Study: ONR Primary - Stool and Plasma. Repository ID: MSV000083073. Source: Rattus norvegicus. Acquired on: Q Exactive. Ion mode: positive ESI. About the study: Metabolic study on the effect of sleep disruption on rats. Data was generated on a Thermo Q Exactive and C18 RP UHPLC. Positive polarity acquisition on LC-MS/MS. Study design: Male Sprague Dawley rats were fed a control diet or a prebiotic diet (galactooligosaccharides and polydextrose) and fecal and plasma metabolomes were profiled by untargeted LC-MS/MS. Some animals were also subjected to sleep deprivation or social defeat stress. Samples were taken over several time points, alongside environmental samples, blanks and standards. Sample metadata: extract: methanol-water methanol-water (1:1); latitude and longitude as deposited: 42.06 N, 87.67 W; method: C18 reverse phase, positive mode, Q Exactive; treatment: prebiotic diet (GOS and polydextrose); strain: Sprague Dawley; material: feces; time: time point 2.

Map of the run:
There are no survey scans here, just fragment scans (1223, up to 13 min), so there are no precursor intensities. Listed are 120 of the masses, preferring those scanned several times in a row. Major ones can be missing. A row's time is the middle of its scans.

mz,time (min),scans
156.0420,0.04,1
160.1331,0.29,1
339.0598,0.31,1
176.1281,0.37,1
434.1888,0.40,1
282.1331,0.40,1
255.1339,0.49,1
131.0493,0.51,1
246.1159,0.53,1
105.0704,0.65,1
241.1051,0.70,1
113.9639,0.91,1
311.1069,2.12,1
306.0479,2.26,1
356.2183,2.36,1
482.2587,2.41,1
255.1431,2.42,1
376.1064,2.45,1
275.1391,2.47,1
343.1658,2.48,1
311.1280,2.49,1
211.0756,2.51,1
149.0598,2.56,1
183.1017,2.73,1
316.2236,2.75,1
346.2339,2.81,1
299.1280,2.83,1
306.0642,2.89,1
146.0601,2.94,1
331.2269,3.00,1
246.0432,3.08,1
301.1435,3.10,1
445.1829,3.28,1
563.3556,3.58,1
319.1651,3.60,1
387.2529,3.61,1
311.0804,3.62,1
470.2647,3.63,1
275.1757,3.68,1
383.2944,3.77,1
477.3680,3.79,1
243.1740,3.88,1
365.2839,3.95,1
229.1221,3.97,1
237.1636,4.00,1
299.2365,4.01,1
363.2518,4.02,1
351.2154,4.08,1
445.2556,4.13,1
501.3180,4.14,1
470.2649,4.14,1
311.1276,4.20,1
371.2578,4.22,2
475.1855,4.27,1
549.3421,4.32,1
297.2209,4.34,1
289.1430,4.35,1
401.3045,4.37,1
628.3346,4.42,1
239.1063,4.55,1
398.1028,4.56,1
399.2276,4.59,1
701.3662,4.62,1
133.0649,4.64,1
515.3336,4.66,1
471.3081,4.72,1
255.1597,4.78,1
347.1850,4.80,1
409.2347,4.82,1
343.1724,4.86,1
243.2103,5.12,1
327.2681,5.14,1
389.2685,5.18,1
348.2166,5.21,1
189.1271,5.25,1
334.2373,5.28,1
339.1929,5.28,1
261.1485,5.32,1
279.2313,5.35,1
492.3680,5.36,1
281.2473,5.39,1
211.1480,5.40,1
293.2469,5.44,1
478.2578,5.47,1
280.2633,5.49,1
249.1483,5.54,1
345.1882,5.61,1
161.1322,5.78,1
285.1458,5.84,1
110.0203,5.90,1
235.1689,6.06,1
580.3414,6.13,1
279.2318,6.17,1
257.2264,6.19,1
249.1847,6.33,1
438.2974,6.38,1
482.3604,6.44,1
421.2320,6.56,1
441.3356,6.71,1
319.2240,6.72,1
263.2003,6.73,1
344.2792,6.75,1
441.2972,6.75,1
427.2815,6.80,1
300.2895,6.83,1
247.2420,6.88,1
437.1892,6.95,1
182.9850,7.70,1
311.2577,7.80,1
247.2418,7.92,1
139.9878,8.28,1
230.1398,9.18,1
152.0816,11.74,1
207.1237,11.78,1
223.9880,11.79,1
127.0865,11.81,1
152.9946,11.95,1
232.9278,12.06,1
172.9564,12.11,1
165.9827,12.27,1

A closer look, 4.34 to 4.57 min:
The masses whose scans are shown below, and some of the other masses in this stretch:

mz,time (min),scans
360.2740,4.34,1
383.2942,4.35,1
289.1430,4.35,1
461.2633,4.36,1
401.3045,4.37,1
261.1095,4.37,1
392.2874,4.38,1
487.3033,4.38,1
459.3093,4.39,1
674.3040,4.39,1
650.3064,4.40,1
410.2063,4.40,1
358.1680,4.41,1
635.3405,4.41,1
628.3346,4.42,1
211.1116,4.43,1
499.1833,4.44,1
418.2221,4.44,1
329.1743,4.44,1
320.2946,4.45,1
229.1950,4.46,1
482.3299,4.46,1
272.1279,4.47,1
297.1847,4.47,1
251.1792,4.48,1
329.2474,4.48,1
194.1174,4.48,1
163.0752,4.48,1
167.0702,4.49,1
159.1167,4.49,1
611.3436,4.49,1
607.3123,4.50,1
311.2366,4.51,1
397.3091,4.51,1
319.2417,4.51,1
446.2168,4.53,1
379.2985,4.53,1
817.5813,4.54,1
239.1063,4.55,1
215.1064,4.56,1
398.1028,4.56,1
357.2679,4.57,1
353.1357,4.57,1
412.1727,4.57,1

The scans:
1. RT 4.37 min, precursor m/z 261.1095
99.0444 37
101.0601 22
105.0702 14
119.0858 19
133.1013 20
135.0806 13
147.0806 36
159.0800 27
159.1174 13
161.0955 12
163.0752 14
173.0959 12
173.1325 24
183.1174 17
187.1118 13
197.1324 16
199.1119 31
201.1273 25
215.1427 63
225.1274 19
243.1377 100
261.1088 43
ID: Ion C13H18NaO4+, likely [M+Na]+ of C13H18O4; structure open. A better scan would help confirm this.
Annotated peaks: m/z 99.0444 C5H7O2+; m/z 101.0601 C5H9O2+; m/z 105.0702 C8H9+; m/z 119.0858 C9H11+; m/z 133.1013 C10H13+; m/z 135.0806 C9H11O+; m/z 147.0806 C10H11O+; m/z 159.0800 C11H11O+; m/z 159.1174 C12H15+; m/z 161.0955 C11H13O+; m/z 163.0752 C10H11O2+ loss of C3H7NaO2; m/z 173.0959 C12H13O+; m/z 187.1118 C13H15O+; m/z 261.1088 C13H18NaO4+ (precursor)

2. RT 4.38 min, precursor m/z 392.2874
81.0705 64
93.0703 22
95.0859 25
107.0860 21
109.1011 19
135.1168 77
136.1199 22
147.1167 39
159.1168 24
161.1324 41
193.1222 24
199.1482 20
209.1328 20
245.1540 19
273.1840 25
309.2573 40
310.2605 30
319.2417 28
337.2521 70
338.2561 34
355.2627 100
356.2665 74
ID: [M+H]+ of C24H38O4; probably 12-Ketolithocholic acid, CC(CCC(=O)O)C1CCC2C3CCC4CC(O)CCC4(C)C3CC(=O)C12C or a near isomer. Likely class: Steroids and steroid derivatives. The selected precursor is its M+1 isotope peak.

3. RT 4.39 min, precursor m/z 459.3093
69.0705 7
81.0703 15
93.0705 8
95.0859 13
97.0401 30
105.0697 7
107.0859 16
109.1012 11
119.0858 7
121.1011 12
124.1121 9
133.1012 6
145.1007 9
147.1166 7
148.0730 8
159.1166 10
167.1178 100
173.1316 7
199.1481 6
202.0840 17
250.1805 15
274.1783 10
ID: Tentative composition C28H43O5+. A better scan would help confirm this. Much of the strong signal is not assigned to this ion.

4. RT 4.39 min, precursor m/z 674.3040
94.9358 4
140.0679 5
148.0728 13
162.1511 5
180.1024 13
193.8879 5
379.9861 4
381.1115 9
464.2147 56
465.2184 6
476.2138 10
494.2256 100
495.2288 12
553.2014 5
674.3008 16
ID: Formula candidates: C31H48NO15+, score 0.19. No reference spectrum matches.

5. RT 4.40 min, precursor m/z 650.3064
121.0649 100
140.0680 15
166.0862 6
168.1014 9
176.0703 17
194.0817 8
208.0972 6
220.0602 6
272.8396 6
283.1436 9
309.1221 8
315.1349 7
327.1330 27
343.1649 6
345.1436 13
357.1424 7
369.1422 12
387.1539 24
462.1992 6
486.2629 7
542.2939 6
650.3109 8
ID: By mass alone: 121.0649 C8H9O+. Formula candidates: C31H50NNaO10P+, score 0.18. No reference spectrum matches.

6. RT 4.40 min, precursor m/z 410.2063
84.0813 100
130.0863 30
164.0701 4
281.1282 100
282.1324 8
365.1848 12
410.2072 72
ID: Neutral losses: CH3NO to 365.1848. By mass alone: 130.0863 C6H12NO2+, 84.0813 C5H10N+. No confident formula. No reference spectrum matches.

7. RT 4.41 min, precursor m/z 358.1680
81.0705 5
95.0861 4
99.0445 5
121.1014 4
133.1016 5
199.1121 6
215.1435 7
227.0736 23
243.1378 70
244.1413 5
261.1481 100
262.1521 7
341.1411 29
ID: Composition C17H28NO5S+; not identified further.
Annotated peaks: m/z 81.0705 C6H9+; m/z 95.0861 C7H11+; m/z 99.0445 C5H7O2+; m/z 121.1014 C9H13+; m/z 133.1016 C10H13+; m/z 199.1121 C14H15O+; m/z 215.1435 C15H19O+; m/z 227.0736 C11H15O3S+; m/z 243.1378 C16H19O2+; m/z 261.1481 C16H21O3+; m/z 341.1411 C17H25O5S+ loss of NH3

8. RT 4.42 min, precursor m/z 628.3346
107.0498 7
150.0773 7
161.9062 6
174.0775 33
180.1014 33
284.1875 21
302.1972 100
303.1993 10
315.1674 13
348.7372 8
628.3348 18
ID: By mass alone: 174.0775 C8H8N5+, 150.0773 C6H8N5+, 107.0498 C7H7O+. No confident formula. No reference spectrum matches.

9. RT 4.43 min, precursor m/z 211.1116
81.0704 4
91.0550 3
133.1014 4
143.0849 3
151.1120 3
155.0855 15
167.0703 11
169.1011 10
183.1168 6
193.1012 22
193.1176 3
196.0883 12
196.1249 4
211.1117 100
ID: Composition C15H15O+; not identified further.
Annotated peaks: m/z 81.0704 C6H9+; m/z 91.0550 C7H7+; m/z 143.0849 C11H11+ loss of C4H4O; m/z 155.0855 C12H11+ loss of C3H4O; m/z 169.1011 C13H13+ loss of C2H2O; m/z 183.1168 C14H15+ loss of CO; m/z 193.1012 C15H13+ loss of H2O; m/z 196.0883 C14H12O+•; m/z 211.1117 C15H15O+ (precursor)

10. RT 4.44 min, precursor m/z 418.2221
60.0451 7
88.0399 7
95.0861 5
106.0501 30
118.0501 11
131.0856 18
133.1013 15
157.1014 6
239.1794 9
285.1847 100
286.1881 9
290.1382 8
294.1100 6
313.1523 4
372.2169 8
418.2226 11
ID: Composition C23H32NO6+; not identified further. Likely class: Prenol lipids.
Annotated peaks: m/z 60.0451 C2H6NO+; m/z 88.0399 C3H6NO2+; m/z 95.0861 C7H11+; m/z 106.0501 C3H8NO3+; m/z 118.0501 C4H8NO3+; m/z 131.0856 C10H11+; m/z 133.1013 C10H13+; m/z 157.1014 C12H13+; m/z 239.1794 C18H23+; m/z 285.1847 C19H25O2+; m/z 290.1382 C16H20NO4+; m/z 372.2169 C22H30NO4+ loss of CH2O2; m/z 418.2226 C23H32NO6+ (precursor)

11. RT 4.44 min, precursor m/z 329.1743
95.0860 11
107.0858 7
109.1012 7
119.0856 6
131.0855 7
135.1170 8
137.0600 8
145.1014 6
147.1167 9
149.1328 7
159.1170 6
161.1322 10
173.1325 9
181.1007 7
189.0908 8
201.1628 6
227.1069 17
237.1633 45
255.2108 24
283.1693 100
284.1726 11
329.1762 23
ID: Composition C20H25O4+; not identified further.
Annotated peaks: m/z 95.0860 C7H11+; m/z 107.0858 C8H11+; m/z 109.1012 C8H13+; m/z 119.0856 C9H11+; m/z 131.0855 C10H11+; m/z 135.1170 C10H15+; m/z 137.0600 C8H9O2+; m/z 145.1014 C11H13+; m/z 147.1167 C11H15+; m/z 149.1328 C11H17+; m/z 159.1170 C12H15+; m/z 161.1322 C12H17+; m/z 173.1325 C13H17+; m/z 181.1007 C14H13+; m/z 189.0908 C12H13O2+; m/z 227.1069 C15H15O2+; m/z 237.1633 C18H21+ loss of C2H4O4; m/z 283.1693 C19H23O2+ loss of CH2O2; m/z 329.1762 C20H25O4+ (precursor)

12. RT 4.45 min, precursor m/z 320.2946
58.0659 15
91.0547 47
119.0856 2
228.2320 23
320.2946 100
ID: Ion C21H38NO+, likely [M]+ of C21H38NO; structure open. Likely class: Benzene and substituted derivatives.
Annotated peaks: m/z 58.0659 C3H8N+; m/z 91.0547 C7H7+; m/z 119.0856 C9H11+; m/z 228.2320 C14H30NO+ loss of C7H8; m/z 320.2946 C21H38NO+ (precursor)
Ranked candidates for C21H38NO [M]+: benzyl-(12-hydroxydodecyl)-dimethylazanium, C[N+](C)(CCCCCCCCCCCCO)Cc1ccccc1, p=0.48; benzyl-(2-hydroxydodecyl)-dimethylazanium, CCCCCCCCCCC(O)C[N+](C)(C)Cc1ccccc1, p=0.12; benzyl-(11-hydroxydodecyl)-dimethylazanium, CC(O)CCCCCCCCCC[N+](C)(C)Cc1ccccc1, p=0.10; something else, p=0.30

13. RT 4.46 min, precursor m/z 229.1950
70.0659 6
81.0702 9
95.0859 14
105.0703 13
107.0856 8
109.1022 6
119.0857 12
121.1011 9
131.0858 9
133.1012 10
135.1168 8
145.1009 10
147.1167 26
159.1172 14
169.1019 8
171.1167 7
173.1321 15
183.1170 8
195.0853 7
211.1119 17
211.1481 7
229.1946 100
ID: Neutral losses: C4H8 to 173.1321. By mass alone: 173.1321 C13H17+, 171.1167 C13H15+, 159.1172 C12H15+, 147.1167 C11H15+, 145.1009 C11H13+, 135.1168 C10H15+, 133.1012 C10H13+, 131.0858 C10H11+, 121.1011 C9H13+, 119.0857 C9H11+, 107.0856 C8H11+, 105.0703 C8H9+, 95.0859 C7H11+, 81.0702 C6H9+. No confident formula. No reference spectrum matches.

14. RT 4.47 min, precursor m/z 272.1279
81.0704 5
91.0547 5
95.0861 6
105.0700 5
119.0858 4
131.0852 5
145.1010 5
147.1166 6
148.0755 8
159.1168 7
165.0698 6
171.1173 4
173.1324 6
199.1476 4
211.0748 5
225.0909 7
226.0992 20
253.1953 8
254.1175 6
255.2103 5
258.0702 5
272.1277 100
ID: Composition C16H18NO3+; not identified further.
Annotated peaks: m/z 81.0704 C6H9+; m/z 91.0547 C7H7+; m/z 95.0861 C7H11+; m/z 105.0700 C8H9+; m/z 119.0858 C9H11+; m/z 131.0852 C10H11+; m/z 145.1010 C11H13+; m/z 147.1166 C11H15+; m/z 148.0755 C9H10NO+; m/z 159.1168 C12H15+; m/z 165.0698 C13H9+; m/z 171.1173 C13H15+; m/z 173.1324 C13H17+ loss of C3HNO3; m/z 211.0748 C14H11O2+ loss of C2H7NO; m/z 225.0909 C15H13O2+ loss of CH5NO; m/z 226.0992 C15H14O2+•; m/z 254.1175 C16H16NO2+ loss of H2O; m/z 272.1277 C16H18NO3+ (precursor)

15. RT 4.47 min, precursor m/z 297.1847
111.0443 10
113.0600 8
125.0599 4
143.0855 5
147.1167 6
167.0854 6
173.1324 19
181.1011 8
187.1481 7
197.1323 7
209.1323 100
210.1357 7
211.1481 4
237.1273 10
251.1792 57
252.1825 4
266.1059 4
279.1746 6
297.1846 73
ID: Ion C20H25O2+, likely [M+H]+ of C20H24O2; structure open.
Annotated peaks: m/z 111.0443 C6H7O2+; m/z 113.0600 C6H9O2+; m/z 125.0599 C7H9O2+; m/z 143.0855 C11H11+; m/z 147.1167 C11H15+; m/z 167.0854 C13H11+; m/z 173.1324 C13H17+; m/z 181.1011 C14H13+; m/z 187.1481 C14H19+; m/z 197.1323 C15H17+; m/z 209.1323 C16H17+ loss of C4H8O2; m/z 211.1481 C16H19+ loss of C4H6O2; m/z 237.1273 C17H17O+ loss of C3H8O; m/z 251.1792 C19H23+ loss of CH2O2; m/z 279.1746 C20H23O+ loss of H2O; m/z 297.1846 C20H25O2+ (precursor)
Ranked candidates for C20H24O2 [M+H]+: CC(C)c1ccc2c(c1)CCC1C3=C(CCC21C)C(=O)OC3, p=0.44; something else, p=0.56

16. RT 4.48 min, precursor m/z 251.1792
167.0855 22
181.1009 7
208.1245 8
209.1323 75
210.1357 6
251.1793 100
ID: Composition C19H23+; not identified further.
Annotated peaks: m/z 167.0855 C13H11+ loss of C6H12; m/z 181.1009 C14H13+ loss of C5H10; m/z 208.1245 C16H16+•; m/z 209.1323 C16H17+ loss of C3H6; m/z 251.1793 C19H23+ (precursor)

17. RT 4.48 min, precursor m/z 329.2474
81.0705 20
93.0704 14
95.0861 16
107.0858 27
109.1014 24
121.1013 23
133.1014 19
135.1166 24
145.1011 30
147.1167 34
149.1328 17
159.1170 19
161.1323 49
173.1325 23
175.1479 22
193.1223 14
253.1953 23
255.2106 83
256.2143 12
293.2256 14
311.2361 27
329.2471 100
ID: Composition C22H33O2+; not identified further. Likely class: Steroids and steroid derivatives.
Annotated peaks: m/z 81.0705 C6H9+; m/z 93.0704 C7H9+; m/z 95.0861 C7H11+; m/z 107.0858 C8H11+; m/z 109.1014 C8H13+; m/z 121.1013 C9H13+; m/z 133.1014 C10H13+; m/z 135.1166 C10H15+; m/z 145.1011 C11H13+; m/z 147.1167 C11H15+; m/z 149.1328 C11H17+; m/z 159.1170 C12H15+; m/z 161.1323 C12H17+; m/z 173.1325 C13H17+; m/z 175.1479 C13H19+; m/z 193.1223 C12H17O2+; m/z 253.1953 C19H25+ loss of C3H8O2; m/z 255.2106 C19H27+ loss of C3H6O2; m/z 329.2471 C22H33O2+ (precursor)

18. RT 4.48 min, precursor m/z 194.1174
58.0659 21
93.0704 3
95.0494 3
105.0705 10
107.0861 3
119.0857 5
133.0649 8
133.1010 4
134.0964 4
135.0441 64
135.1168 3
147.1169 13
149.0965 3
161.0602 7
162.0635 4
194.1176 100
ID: Composition C11H16NO2+; not identified further.
Annotated peaks: m/z 58.0659 C3H8N+; m/z 93.0704 C7H9+; m/z 95.0494 C6H7O+ loss of C5H9NO; m/z 105.0705 C8H9+ loss of C3H7NO2; m/z 107.0861 C8H11+ loss of C3H5NO2; m/z 119.0857 C9H11+ loss of C2H5NO2; m/z 133.0649 C9H9O+ loss of C2H7NO; m/z 133.1010 C10H13+ loss of CH3NO2; m/z 134.0964 C9H12N+ loss of C2H4O2; m/z 135.0441 C8H7O2+ loss of C3H9N; m/z 135.1168 C10H15+ loss of CHNO2; m/z 149.0965 C10H13O+ loss of CH3NO; m/z 194.1176 C11H16NO2+ (precursor)

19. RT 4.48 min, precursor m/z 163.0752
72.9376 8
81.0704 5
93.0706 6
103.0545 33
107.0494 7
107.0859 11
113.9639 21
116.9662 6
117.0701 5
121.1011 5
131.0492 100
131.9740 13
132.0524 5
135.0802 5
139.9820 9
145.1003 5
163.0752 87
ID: Composition C10H11O2+; not identified further.
Annotated peaks: m/z 81.0704 C6H9+ loss of C4H2O2; m/z 93.0706 C7H9+ loss of C3H2O2; m/z 103.0545 C8H7+ loss of C2H4O2; m/z 107.0494 C7H7O+ loss of C3H4O; m/z 107.0859 C8H11+ loss of C2O2; m/z 117.0701 C9H9+ loss of CH2O2; m/z 131.0492 C9H7O+ loss of CH4O; m/z 135.0802 C9H11O+ loss of CO; m/z 163.0752 C10H11O2+ (precursor)
Ranked candidates for C10H12O3 [M+H-H2O]+: Coniferyl alcohol, COc1cc(C=CCO)ccc1O, p=0.11; something else, p=0.89

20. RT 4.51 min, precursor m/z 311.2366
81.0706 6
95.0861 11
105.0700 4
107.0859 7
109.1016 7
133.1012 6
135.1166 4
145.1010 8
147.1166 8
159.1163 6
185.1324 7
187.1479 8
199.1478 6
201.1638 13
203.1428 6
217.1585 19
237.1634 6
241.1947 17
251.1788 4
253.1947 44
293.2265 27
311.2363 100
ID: Composition C22H31O+; not identified further.
Annotated peaks: m/z 81.0706 C6H9+; m/z 95.0861 C7H11+; m/z 105.0700 C8H9+; m/z 107.0859 C8H11+; m/z 109.1016 C8H13+; m/z 133.1012 C10H13+; m/z 135.1166 C10H15+; m/z 145.1010 C11H13+; m/z 147.1166 C11H15+; m/z 159.1163 C12H15+; m/z 185.1324 C14H17+; m/z 187.1479 C14H19+; m/z 199.1478 C15H19+; m/z 201.1638 C15H21+; m/z 203.1428 C14H19O+; m/z 217.1585 C15H21O+ loss of C7H10; m/z 237.1634 C18H21+ loss of C4H10O; m/z 241.1947 C18H25+ loss of C4H6O; m/z 253.1947 C19H25+ loss of C3H6O; m/z 293.2265 C22H29+ loss of H2O; m/z 311.2363 C22H31O+ (precursor)

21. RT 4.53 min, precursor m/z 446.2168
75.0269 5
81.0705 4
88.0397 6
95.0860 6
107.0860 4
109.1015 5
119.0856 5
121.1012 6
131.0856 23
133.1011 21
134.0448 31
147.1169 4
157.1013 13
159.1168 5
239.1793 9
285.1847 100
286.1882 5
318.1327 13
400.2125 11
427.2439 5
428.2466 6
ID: Ion C24H32NO7+, likely [M+H]+ of C24H31NO7; structure open.
Annotated peaks: m/z 81.0705 C6H9+; m/z 88.0397 C3H6NO2+; m/z 95.0860 C7H11+; m/z 107.0860 C8H11+; m/z 109.1015 C8H13+; m/z 119.0856 C9H11+; m/z 121.1012 C9H13+; m/z 131.0856 C10H11+; m/z 133.1011 C10H13+; m/z 134.0448 C4H8NO4+; m/z 147.1169 C11H15+; m/z 157.1013 C12H13+; m/z 159.1168 C12H15+; m/z 239.1793 C18H23+; m/z 285.1847 C19H25O2+; m/z 400.2125 C23H30NO5+ loss of CH2O2

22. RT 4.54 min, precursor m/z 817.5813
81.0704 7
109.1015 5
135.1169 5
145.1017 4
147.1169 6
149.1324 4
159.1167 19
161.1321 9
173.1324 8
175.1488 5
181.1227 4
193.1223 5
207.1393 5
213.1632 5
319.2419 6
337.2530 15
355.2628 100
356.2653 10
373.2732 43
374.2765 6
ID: Composition C48H81O10+; not identified further. Likely class: Steroids and steroid derivatives.
Annotated peaks: m/z 81.0704 C6H9+; m/z 109.1015 C8H13+; m/z 135.1169 C10H15+; m/z 145.1017 C11H13+; m/z 147.1169 C11H15+; m/z 149.1324 C11H17+; m/z 159.1167 C12H15+; m/z 161.1321 C12H17+; m/z 173.1324 C13H17+; m/z 175.1488 C13H19+; m/z 181.1227 C11H17O2+; m/z 193.1223 C12H17O2+; m/z 207.1393 C13H19O2+; m/z 213.1632 C16H21+; m/z 319.2419 C24H31+; m/z 337.2530 C24H33O+; m/z 355.2628 C24H35O2+; m/z 373.2732 C24H37O3+

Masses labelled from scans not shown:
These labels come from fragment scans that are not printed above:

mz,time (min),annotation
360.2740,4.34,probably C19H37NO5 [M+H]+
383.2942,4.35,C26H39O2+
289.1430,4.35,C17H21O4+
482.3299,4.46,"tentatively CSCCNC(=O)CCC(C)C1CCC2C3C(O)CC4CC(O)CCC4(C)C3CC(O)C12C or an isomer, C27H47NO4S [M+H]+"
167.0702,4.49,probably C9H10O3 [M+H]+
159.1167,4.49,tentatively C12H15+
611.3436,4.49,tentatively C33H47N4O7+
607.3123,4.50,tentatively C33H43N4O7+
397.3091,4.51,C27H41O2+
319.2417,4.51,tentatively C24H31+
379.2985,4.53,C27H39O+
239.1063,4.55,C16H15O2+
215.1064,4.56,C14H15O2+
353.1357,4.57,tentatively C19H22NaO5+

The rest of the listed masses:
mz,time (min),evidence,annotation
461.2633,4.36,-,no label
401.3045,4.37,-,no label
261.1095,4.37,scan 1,probably C13H18O4 [M+Na]+
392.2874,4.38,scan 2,perhaps an isotope peak of C24H39O4+
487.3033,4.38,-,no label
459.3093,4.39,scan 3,tentatively C28H43O5+ (the spectrum may be mixed)
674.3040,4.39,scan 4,no label
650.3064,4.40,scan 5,no label
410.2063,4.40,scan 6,no label
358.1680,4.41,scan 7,C17H28NO5S+
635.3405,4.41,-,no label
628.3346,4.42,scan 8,no label
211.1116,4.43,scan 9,C15H15O+
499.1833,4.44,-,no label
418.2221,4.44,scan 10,C23H32NO6+
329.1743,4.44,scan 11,C20H25O4+
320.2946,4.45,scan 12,probably C21H38NO [M]+
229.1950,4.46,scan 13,no label
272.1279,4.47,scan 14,C16H18NO3+
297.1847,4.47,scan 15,probably C20H24O2 [M+H]+
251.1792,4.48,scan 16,C19H23+
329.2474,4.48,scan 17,C22H33O2+
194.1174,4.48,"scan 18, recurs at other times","C11H16NO2+ (perhaps background, or a peak's tail)"
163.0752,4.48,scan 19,C10H11O2+
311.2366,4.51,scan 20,C22H31O+
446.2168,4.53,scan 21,probably C24H31NO7 [M+H]+
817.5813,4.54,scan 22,C48H81O10+
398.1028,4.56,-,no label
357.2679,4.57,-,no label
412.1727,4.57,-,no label